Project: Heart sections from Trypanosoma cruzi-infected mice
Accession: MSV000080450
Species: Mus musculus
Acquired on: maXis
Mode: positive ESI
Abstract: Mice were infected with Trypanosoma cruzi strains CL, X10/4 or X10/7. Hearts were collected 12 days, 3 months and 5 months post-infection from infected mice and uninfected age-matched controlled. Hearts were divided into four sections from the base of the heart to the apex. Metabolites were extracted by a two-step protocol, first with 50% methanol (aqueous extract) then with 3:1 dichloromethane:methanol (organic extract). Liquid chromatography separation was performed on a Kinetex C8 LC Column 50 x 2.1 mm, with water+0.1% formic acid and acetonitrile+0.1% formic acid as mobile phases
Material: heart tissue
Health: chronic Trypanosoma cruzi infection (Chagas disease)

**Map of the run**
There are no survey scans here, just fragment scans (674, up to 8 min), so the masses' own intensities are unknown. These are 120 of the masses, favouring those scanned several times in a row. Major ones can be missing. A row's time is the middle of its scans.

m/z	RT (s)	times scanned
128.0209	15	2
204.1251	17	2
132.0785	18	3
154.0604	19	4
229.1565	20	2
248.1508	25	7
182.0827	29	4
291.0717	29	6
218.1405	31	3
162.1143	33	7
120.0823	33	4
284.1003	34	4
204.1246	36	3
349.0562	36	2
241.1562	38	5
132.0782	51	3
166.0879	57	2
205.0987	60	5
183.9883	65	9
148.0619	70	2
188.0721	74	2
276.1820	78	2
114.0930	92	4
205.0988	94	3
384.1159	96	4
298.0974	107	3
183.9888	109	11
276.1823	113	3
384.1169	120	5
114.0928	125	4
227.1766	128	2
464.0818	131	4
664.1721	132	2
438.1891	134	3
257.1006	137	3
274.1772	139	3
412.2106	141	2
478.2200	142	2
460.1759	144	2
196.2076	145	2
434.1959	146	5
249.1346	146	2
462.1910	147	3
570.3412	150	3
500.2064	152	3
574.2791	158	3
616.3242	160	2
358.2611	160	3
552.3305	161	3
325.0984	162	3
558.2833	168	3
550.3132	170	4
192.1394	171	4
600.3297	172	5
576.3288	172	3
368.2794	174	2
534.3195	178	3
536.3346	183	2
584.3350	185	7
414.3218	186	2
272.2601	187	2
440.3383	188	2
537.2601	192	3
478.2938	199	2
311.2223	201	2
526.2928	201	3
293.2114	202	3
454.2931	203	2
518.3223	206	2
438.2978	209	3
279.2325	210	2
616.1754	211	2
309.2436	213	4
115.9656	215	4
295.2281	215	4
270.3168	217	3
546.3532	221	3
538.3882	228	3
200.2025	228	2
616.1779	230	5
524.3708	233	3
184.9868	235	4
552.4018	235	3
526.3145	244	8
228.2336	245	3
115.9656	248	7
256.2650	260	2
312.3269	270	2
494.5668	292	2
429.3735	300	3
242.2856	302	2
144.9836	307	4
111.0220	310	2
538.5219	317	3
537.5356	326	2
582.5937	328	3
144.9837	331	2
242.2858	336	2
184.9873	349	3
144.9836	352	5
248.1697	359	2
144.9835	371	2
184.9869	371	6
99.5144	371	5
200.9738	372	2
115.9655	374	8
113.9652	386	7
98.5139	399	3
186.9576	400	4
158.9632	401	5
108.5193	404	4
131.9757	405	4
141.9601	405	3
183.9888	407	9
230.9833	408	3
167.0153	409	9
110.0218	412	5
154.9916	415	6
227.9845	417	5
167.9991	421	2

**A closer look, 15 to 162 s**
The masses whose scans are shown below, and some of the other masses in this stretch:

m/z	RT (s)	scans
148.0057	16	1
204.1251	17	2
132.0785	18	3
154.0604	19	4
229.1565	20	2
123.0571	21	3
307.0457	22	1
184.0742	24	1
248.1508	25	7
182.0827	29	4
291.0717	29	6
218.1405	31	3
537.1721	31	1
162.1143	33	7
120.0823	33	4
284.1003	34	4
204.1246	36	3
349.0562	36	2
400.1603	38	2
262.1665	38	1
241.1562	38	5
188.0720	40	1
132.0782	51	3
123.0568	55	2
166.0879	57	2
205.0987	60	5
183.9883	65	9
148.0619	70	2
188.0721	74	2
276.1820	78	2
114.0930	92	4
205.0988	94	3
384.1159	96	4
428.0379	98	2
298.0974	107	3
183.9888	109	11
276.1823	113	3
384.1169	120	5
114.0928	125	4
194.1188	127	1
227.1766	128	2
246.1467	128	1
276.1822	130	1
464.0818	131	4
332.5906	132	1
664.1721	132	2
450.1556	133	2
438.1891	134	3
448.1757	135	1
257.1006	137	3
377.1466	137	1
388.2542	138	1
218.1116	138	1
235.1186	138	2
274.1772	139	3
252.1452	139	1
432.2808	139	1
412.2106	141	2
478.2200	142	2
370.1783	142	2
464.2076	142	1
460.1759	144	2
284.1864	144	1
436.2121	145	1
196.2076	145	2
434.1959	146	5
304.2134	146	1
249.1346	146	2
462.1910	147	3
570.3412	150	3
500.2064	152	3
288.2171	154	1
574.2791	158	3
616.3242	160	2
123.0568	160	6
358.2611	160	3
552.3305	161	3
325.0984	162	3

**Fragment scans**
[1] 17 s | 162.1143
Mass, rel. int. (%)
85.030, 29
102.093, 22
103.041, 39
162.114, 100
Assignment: The ion is C7H16NO3+. Likely class: Organonitrogen compounds.
Peak assignments:
- 85.030: C4H5O2+
- 102.093: C5H12NO+ (C2H4O2 lost)
- 103.041: C4H7O3+ (C3H9N lost)
- 162.114: precursor

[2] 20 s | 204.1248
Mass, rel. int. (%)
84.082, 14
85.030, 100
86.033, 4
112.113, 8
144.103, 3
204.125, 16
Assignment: The ion is C9H18NO4+.
Peak assignments:
- 84.082: C5H10N+ (C4H8O4 lost)
- 85.030: C4H5O2+ (C5H13NO2 lost)
- 112.113: C7H14N+ (C2H4O4 lost)
- 204.125: precursor

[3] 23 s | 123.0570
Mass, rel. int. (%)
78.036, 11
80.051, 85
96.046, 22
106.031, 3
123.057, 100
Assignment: Best structure, with high confidence: Nicotinamide, NC(=O)c1cccnc1 (C6H6N2O, [M+H]+). Likely class: Pyridines and derivatives.
Candidates for C6H6N2O [M+H]+, with the chance of each:
- Nicotinamide, NC(=O)c1cccnc1: 0.91
- not listed: 0.09
Peak assignments:
- 78.036: C5H4N+ (CH3NO lost)
- 80.051: C5H6N+ (HNCO lost)
- 96.046: C5H6NO+ (HCN lost)
- 123.057: precursor

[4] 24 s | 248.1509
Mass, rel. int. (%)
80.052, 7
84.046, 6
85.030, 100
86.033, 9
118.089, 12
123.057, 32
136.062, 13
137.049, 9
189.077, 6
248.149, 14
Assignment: Lipid: CAR 4:0;O (C11H21NO5, [M+H]+).
Peak assignments:
- 80.052: C5H6N+
- 84.046: C4H6NO+ (C7H16O4 lost)
- 85.030: C4H5O2+ (C7H17NO3 lost)
- 118.089: C5H12NO2+ (C6H10O3 lost)
- 136.062: C4H10NO4+ (C7H12O lost)
- 189.077: C8H13O5+ (C3H9N lost)
- 248.149: precursor

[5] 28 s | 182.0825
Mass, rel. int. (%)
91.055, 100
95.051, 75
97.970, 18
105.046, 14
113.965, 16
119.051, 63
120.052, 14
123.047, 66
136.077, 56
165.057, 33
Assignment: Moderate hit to Tyrosine, NC(Cc1ccc(O)cc1)C(=O)O; C9H11NO3 as [M+H]+. The formula is firmer than the structure. (Organic acids and derivatives / Carboxylic acids and derivatives).
Peak assignments:
- 91.055: C7H7+ (C2H5NO3 lost)
- 95.051: C6H7O+ (C3H5NO2 lost)
- 119.051: C8H7O+ (CH5NO2 lost)
- 123.047: C7H7O2+ (C2H5NO lost)
- 136.077: C8H10NO+ (CH2O2 lost)
- 165.057: C9H9O3+ (NH3 lost)

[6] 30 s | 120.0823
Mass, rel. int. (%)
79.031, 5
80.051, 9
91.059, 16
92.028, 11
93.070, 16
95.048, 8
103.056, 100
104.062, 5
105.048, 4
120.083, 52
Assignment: The ion is C8H10N+.
Peak assignments:
- 80.051: C5H6N+ (C3H4 lost)
- 93.070: C7H9+ (HCN lost)
- 103.056: C8H7+ (NH3 lost)
- 120.083: precursor

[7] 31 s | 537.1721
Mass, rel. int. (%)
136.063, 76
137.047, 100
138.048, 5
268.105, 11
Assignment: The ion is C20H25N8O10+. Likely class: Purine nucleosides.

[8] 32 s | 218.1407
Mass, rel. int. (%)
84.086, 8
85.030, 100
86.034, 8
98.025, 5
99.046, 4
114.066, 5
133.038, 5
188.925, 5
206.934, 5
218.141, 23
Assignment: The ion is C10H20NO4+.
Peak assignments:
- 85.030: C4H5O2+ (C6H15NO2 lost)
- 98.025: C4H4NO2+
- 99.046: C5H7O2+ (C5H13NO2 lost)
- 218.141: precursor

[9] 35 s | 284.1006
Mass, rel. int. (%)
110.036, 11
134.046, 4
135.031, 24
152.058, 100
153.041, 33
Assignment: Likely formula C10H13N5O5 ([M+H]+, ion C10H14N5O5+). Likely class: Purine nucleosides.
Candidates for C10H13N5O5 [M+H]+, with the chance of each:
- Guanosine, Nc1nc2c(ncn2C2OC(CO)C(O)C2O)c(=O)[nH]1: 0.43
- not listed: 0.57
Peak assignments:
- 110.036: C4H4N3O+ (C6H10N2O4 lost)
- 152.058: C5H6N5O+ (C5H8O4 lost)
- 153.041: C5H5N4O2+ (C5H9NO3 lost)

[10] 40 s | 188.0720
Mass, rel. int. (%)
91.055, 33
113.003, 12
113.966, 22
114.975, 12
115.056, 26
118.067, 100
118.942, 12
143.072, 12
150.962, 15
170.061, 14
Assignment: The ion is C11H10NO2+. Likely class: Indoles and derivatives.
Peak assignments:
- 91.055: C7H7+ (C4H3NO2 lost)
- 115.056: C9H7+ (C2H3NO2 lost)
- 118.067: C8H8N+ (C3H2O2 lost)
- 170.061: C11H8NO+ (H2O lost)

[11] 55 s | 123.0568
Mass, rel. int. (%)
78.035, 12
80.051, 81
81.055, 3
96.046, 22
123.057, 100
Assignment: Best structure, with high confidence: Nicotinamide, NC(=O)c1cccnc1 (C6H6N2O, [M+H]+). Likely class: Pyridines and derivatives.
Candidates for C6H6N2O [M+H]+, with the chance of each:
- Nicotinamide, NC(=O)c1cccnc1: 0.91
- not listed: 0.09
Peak assignments:
- 78.035: C5H4N+ (CH3NO lost)
- 80.051: C5H6N+ (HNCO lost)
- 96.046: C5H6NO+ (HCN lost)
- 123.057: precursor

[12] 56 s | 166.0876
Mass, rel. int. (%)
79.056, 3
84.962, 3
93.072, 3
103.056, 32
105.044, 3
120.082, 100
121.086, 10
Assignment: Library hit: Phenylalanine; C9H11NO2; [M+H]+; c1cccc(CC(N)C(=O)O)c1. Regioisomers cannot be ruled out by MS2. Class: Carboxylic acids and derivatives.
Peak assignments:
- 79.056: C6H7+ (piece *c1ccccc1)
- 93.072: C7H9+ (piece *Cc1ccccc1)
- 103.056: C8H7+ (CH5NO2 lost)
- 120.082: C8H10N+ phenylalanine immonium

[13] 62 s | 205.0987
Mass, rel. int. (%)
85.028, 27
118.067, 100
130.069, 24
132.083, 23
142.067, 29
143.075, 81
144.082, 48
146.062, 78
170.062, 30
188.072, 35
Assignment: Level 3: C11H12N2O2 | [M+H]+ | Tryptophan or isomer | NC(Cc1c[nH]c2ccccc12)C(=O)O. Class: Indoles and derivatives.
Peak assignments:
- 118.067: C8H8N+ (C3H5NO2 lost)
- 132.083: C9H10N+ (C2H3NO2 lost)
- 142.067: C10H8N+ (CH5NO2 lost)
- 144.082: C10H10N+ (CH3NO2 lost)
- 146.062: C9H8NO+ (C2H5NO lost)
- 170.062: C11H8NO+ (H2O + NH3 lost)
- 188.072: C11H10NO2+ (NH3 lost)

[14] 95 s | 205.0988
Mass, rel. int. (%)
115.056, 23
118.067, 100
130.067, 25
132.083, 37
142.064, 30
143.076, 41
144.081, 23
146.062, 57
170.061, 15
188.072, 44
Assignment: Neutral formula C11H12N2O2 ([M+H]+); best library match Tryptophan, SMILES c1ccc2[nH]cc(CC(N)C(=O)O)c2c1. (Indoles and derivatives).
Peak assignments:
- 115.056: C9H7+ (C2H6N2O2 lost)
- 118.067: C8H8N+ (piece *c1c[nH]c2ccccc12)
- 130.067: C9H8N+ indolylmethyl (quinolinium)
- 132.083: C9H10N+ (piece *Cc1c[nH]c2ccccc12)
- 144.081: C10H10N+ (CH3NO2 lost)
- 146.062: C9H8NO+ (C2H5NO lost)
- 170.061: C11H8NO+ (H2O + NH3 lost)
- 188.072: C11H10NO2+ (NH3 lost)

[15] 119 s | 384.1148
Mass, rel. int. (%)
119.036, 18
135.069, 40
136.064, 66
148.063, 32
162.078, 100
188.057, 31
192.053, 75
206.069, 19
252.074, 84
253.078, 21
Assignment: Level 3: C14H17N5O8 | [M+H]+ | S-N6-succinyladenosine or isomer | O=C(O)CC(Nc1ncnc2c1ncn2C1OC(CO)C(O)C1O)C(=O)O. Compound class: Nucleosides, nucleotides, and analogues > Purine nucleosides.
Peak assignments:
- 135.069: C6H7N4+
- 136.064: C5H6N5+

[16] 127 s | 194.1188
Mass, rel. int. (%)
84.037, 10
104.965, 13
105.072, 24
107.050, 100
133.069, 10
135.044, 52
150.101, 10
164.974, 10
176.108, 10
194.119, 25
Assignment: The ion is C11H16NO2+.
Peak assignments:
- 105.072: C8H9+ (C3H7NO2 lost)
- 107.050: C7H7O+ (C4H9NO lost)
- 135.044: C8H7O2+ (C3H9N lost)
- 176.108: C11H14NO+ (H2O lost)
- 194.119: precursor

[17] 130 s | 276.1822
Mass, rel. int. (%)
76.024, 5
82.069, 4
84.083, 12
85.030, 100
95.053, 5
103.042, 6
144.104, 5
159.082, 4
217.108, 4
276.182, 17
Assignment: acylcarnitine; CAR 6:0;O; C13H25NO5; [M+H]+. Only the carbons, unsaturation and extra oxygens of the chain are known.
Peak assignments:
- 84.083: C5H10N+ (C8H16O5 lost)
- 85.030: C4H5O2+ (C9H21NO3 lost)
- 144.104: C7H14NO2+ (C6H12O3 lost)
- 276.182: precursor

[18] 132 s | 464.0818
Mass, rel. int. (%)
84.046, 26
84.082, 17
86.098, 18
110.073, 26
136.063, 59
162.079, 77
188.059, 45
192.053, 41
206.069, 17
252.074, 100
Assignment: Level 3: C14H18N5O11P | [M+H]+ | 2-[[9-[(2S,3S,4R,5R)-3,4-dihydroxy-5-(phosphonooxymethyl)oxolan-2-yl]purin-6-yl]amino]butanedioic acid or isomer | O=C(O)CC(Nc1ncnc2c1ncn2C1OC(COP(=O)(O)O)C(O)C1O)C(=O)O. Belongs to Purine nucleotides.
Peak assignments:
- 84.046: C4H6NO+
- 84.082: C5H10N+
- 86.098: C5H12N+

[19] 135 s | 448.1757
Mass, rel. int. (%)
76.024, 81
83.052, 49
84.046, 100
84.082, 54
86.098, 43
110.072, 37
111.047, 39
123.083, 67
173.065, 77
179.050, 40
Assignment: The ion is C18H30N3O8S+. Likely class: Carboxylic acids and derivatives.
Peak assignments:
- 76.024: C2H6NS+
- 83.052: C5H7O+
- 84.046: C4H6NO+
- 84.082: C5H10N+
- 86.098: C5H12N+
- 110.072: C5H8N3+
- 111.047: C6H7O2+
- 123.083: C8H11O+
- 173.065: C8H13O2S+

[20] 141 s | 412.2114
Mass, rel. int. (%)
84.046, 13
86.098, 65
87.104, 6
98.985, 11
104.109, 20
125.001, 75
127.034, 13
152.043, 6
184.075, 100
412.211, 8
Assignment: A weak lead: LPC 9:1;O, C17H34NO8P, [M+H]+.
Peak assignments:
- 84.046: C4H6NO+
- 86.098: C5H12N+
- 98.985: H4O4P+
- 104.109: C5H14NO+
- 125.001: C2H6O4P+
- 184.075: C5H15NO4P+
- 412.211: precursor

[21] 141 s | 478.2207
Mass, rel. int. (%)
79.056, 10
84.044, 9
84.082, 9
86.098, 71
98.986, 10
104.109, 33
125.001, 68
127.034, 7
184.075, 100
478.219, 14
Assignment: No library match. No formula scored well. Fragments with one fitting formula: 104.109 C5H14NO+, 86.098 C5H12N+, 84.082 C5H10N+, 79.056 C6H7+. Often a marker: 104.109 (choline); isomers are possible.

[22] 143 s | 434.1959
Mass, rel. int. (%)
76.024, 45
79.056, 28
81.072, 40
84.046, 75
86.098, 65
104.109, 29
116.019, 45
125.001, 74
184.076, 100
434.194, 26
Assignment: Elutes with scan 20, and together they fit one molecule, C17H34NO8P, as [M+H]+ there and [M+Na]+ here. Going by this scan only: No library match. No formula scored well. Fragments with one fitting formula: 104.109 C5H14NO+, 86.098 C5H12N+, 84.046 C4H6NO+, 81.072 C6H9+, 79.056 C6H7+. Often a marker: 104.109 (choline), 84.046 (glutamate or glutamine fragment); isomers are possible.

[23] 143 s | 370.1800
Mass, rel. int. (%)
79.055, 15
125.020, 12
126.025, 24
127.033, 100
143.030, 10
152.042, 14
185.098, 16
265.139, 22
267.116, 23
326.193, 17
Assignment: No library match. Candidate ion formulas, none certain: C17H28N3O4S+, score 0.11. Precursor loses CO2 to 326.193.

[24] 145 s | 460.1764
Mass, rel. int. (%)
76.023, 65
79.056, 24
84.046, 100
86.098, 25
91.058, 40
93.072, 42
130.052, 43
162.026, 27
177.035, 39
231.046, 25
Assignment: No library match. Candidate ion formulas, none certain: C19H30N3O8S+, score 0.08. Fragments with one fitting formula: 93.072 C7H9+, 86.098 C5H12N+, 84.046 C4H6NO+, 79.056 C6H7+. Often a marker: 84.046 (glutamate or glutamine fragment); isomers are possible.

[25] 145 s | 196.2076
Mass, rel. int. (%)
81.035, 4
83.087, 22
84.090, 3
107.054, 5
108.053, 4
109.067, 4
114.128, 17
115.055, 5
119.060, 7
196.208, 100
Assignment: [M+H]+ of C13H25N; best candidate, uncertain: N,N-Dicyclohexylmethylamine, CN(C1CCCCC1)C1CCCCC1. Likely class: Organonitrogen compounds. This scan alone may not settle the call.
Candidates for C13H25N [M+H]+, with the chance of each:
- N,N-Dicyclohexylmethylamine, CN(C1CCCCC1)C1CCCCC1: 0.56
- N-hept-6-enylcyclohexanamine, C=CCCCCCNC1CCCCC1: 0.06
- not listed: 0.38
Peak assignments:
- 83.087: C6H11+ (C7H15N lost)
- 114.128: C7H16N+ (C6H10 lost)
- 196.208: precursor

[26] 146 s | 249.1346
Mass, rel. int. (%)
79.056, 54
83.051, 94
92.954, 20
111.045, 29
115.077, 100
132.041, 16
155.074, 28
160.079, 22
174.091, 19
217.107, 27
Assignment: Ion formula probably C11H21O6+. This scan alone may not settle the call.
Candidates for C11H20O6 [M+H]+, with the chance of each:
- 6-O-[2-(2-hydroxyethoxy)ethyl] 1-O-methyl hexanedioate, COC(=O)CCCCC(=O)OCCOCCO (in silico): 0.07
- CCOC1(C)OC2C(C)OC(OC)C(O)C2O1: 0.04
- not listed: 0.89
Peak assignments:
- 79.056: C6H7+
- 83.051: C5H7O+ (C6H14O5 lost)
- 111.045: C6H7O2+
- 115.077: C6H11O2+ (C5H10O4 lost)
- 155.074: C8H11O3+
- 217.107: C10H17O5+ (CH4O lost)

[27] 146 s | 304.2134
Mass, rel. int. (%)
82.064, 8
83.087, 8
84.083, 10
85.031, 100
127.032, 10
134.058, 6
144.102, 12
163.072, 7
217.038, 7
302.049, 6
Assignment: Fragments are those of a acylcarnitine. Mass fits CAR 8:0;O, C15H29NO5, as [M+H]+. The places of the oxygens and of any double bond are not determined.
Peak assignments:
- 82.064: C5H8N+
- 83.087: C6H11+
- 84.083: C5H10N+
- 85.031: C4H5O2+
- 144.102: C7H14NO2+ (C8H16O3 lost)

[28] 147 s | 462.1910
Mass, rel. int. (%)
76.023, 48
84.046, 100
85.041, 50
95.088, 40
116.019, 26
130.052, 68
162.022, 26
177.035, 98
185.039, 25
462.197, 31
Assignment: Likely formula C19H31N3O8S ([M+H]+, ion C19H32N3O8S+). Likely class: Carboxylic acids and derivatives.
Peak assignments:
- 76.023: C2H6NS+
- 84.046: C4H6NO+
- 85.041: C3H5N2O+
- 95.088: C7H11+
- 116.019: C4H6NOS+
- 130.052: C5H8NO3+
- 162.022: C5H8NO3S+
- 462.197: precursor

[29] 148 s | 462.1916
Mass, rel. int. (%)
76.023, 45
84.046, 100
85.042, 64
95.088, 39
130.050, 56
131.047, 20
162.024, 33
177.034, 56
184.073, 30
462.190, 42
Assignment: Likely formula C19H31N3O8S ([M+H]+, ion C19H32N3O8S+). Likely class: Carboxylic acids and derivatives.
Peak assignments:
- 76.023: C2H6NS+
- 84.046: C4H6NO+
- 85.042: C3H5N2O+
- 95.088: C7H11+
- 130.050: C5H8NO3+
- 131.047: C4H7N2O3+
- 162.024: C5H8NO3S+
- 462.190: precursor

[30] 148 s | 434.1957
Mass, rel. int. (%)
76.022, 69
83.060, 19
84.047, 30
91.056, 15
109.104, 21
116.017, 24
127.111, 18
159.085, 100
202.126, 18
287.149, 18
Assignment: Appears at about the same time as scan 20, and together they fit one molecule, C17H34NO8P, as [M+H]+ there and [M+Na]+ here. From this scan alone: Likely formula C18H31N3O7S ([M+H]+, ion C18H32N3O7S+). Likely class: Carboxylic acids and derivatives. This scan alone may not settle the call.
Candidates for C18H31N3O7S [M+H]+, with the chance of each:
- CCCCCC(=O)CCSCC(NC(=O)CCC(N)C(=O)O)C(=O)NCC(=O)O (in silico): 0.13
- CCCCCC(CC=O)SCC(NC(=O)CCC(N)C(=O)O)C(=O)NCC(=O)O: 0.10
- not listed: 0.77
Peak assignments:
- 76.022: C2H6NS+
- 83.060: C4H7N2+
- 91.056: C7H7+
- 109.104: C8H13+
- 116.017: C4H6NOS+
- 159.085: C8H15OS+
- 287.149: C14H23O6+ (C4H9N3OS lost)

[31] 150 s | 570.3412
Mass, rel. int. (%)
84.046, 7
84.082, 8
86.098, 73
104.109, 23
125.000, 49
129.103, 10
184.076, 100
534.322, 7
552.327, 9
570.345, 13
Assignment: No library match. No formula scored well. Fragments with one fitting formula: 104.109 C5H14NO+, 86.098 C5H12N+, 84.082 C5H10N+, 84.046 C4H6NO+. Often a marker: 104.109 (choline); isomers are possible.

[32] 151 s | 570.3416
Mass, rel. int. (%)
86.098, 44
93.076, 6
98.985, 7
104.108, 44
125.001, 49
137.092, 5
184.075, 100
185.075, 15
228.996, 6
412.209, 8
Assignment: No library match. No formula scored well. Fragments with one fitting formula: 104.108 C5H14NO+, 86.098 C5H12N+. Often a marker: 104.108 (choline); isomers are possible.

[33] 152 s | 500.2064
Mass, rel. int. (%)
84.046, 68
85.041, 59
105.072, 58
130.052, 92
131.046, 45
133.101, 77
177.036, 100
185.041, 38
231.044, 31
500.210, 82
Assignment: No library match. No formula scored well. Fragments with one fitting formula: 85.041 C3H5N2O+, 84.046 C4H6NO+. Often a marker: 84.046 (glutamate or glutamine fragment); isomers are possible.

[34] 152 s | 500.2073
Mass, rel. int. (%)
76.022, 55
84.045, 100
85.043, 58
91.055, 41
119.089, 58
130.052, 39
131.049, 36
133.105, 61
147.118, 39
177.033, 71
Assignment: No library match. Candidate ion formulas, none certain: C22H34N3O8S+, score 0.08.

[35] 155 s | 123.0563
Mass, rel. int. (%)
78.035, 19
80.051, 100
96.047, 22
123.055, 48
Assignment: Likely Nicotinamide, NC(=O)c1cccnc1 (C6H6N2O, [M+H]+). Likely class: Pyridines and derivatives. This scan alone may not settle the call.
Candidates for C6H6N2O [M+H]+, with the chance of each:
- Nicotinamide, NC(=O)c1cccnc1: 0.84
- not listed: 0.16
Peak assignments:
- 78.035: C5H4N+ (CH3NO lost)
- 80.051: C5H6N+ (HNCO lost)
- 96.047: C5H6NO+ (HCN lost)
- 123.055: precursor

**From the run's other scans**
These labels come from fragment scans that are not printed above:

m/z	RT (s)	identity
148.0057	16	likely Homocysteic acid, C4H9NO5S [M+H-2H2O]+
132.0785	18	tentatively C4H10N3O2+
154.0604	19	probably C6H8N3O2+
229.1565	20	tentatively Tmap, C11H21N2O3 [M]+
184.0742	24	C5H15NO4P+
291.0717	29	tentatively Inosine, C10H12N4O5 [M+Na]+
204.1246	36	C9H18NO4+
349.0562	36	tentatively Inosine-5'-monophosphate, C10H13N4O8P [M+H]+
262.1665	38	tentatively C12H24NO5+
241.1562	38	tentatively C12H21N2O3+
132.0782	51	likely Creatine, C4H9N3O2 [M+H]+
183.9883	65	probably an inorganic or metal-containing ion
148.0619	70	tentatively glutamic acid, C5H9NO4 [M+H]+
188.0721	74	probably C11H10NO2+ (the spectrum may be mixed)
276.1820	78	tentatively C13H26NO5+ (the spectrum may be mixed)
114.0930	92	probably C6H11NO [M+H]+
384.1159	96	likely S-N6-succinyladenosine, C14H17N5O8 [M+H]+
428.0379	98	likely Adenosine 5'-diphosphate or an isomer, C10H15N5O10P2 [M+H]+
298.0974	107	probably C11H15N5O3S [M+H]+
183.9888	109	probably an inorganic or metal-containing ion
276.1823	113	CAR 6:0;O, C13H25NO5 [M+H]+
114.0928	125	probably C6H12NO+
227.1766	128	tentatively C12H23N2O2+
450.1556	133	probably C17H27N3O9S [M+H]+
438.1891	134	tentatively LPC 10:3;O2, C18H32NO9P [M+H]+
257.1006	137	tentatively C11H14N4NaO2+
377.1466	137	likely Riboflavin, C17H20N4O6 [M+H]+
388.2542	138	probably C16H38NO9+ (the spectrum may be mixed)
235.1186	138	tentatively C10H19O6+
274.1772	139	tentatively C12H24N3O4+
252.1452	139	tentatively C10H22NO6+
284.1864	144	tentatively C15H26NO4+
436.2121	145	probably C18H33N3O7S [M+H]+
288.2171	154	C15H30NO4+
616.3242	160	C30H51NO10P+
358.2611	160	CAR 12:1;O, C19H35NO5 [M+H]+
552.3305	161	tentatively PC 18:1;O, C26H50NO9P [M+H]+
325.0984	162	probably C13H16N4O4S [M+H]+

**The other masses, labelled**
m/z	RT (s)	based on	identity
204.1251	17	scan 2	C9H18NO4+
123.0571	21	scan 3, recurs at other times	Nicotinamide, C6H6N2O [M+H]+ (perhaps background, or a peak's tail)
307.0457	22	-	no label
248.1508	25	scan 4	CAR 4:0;O, C11H21NO5 [M+H]+
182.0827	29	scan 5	tentatively Tyrosine or an isomer, C9H11NO3 [M+H]+
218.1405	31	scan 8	C10H20NO4+
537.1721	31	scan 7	C20H25N8O10+
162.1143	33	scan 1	C7H16NO3+
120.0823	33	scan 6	C8H10N+
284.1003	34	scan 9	probably C10H13N5O5 [M+H]+
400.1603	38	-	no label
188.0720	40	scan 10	C11H10NO2+
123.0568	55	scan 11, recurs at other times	Nicotinamide, C6H6N2O [M+H]+ (perhaps background, or a peak's tail)
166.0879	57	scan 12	putatively Phenylalanine, C9H11NO2 [M+H]+
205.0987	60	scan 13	tentatively Tryptophan or an isomer, C11H12N2O2 [M+H]+
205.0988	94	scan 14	putatively Tryptophan, C11H12N2O2 [M+H]+
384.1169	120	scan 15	tentatively S-N6-succinyladenosine or an isomer, C14H17N5O8 [M+H]+
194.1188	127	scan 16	C11H16NO2+
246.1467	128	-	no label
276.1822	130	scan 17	CAR 6:0;O, C13H25NO5 [M+H]+
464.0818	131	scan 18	tentatively 2-[[9-[(2S,3S,4R,5R)-3,4-dihydroxy-5-(phosphonooxymethyl)oxolan-2-yl]purin-6-yl]amino]butanedioic acid or an isomer, C14H18N5O11P [M+H]+
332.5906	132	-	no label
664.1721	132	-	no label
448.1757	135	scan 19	C18H30N3O8S+
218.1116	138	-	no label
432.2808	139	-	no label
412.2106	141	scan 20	tentatively LPC 9:1;O, C17H34NO8P [M+H]+
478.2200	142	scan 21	no label
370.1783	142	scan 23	no label
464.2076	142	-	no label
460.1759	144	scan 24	no label
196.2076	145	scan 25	tentatively N,N-Dicyclohexylmethylamine, C13H25N [M+H]+, usually a lab contaminant
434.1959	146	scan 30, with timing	probably C18H31N3O7S [M+H]+, though it may just be [M+Na]+ of the molecule that gives 412.2106 (tentatively LPC 9:1;O)
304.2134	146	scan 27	CAR 8:0;O, C15H29NO5 [M+H]+
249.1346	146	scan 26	tentatively C11H21O6+
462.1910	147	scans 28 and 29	probably C19H31N3O8S [M+H]+
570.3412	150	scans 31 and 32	no label
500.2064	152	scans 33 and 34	no label
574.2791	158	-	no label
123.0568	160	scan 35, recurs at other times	likely Nicotinamide, C6H6N2O [M+H]+ (perhaps background, or a peak's tail)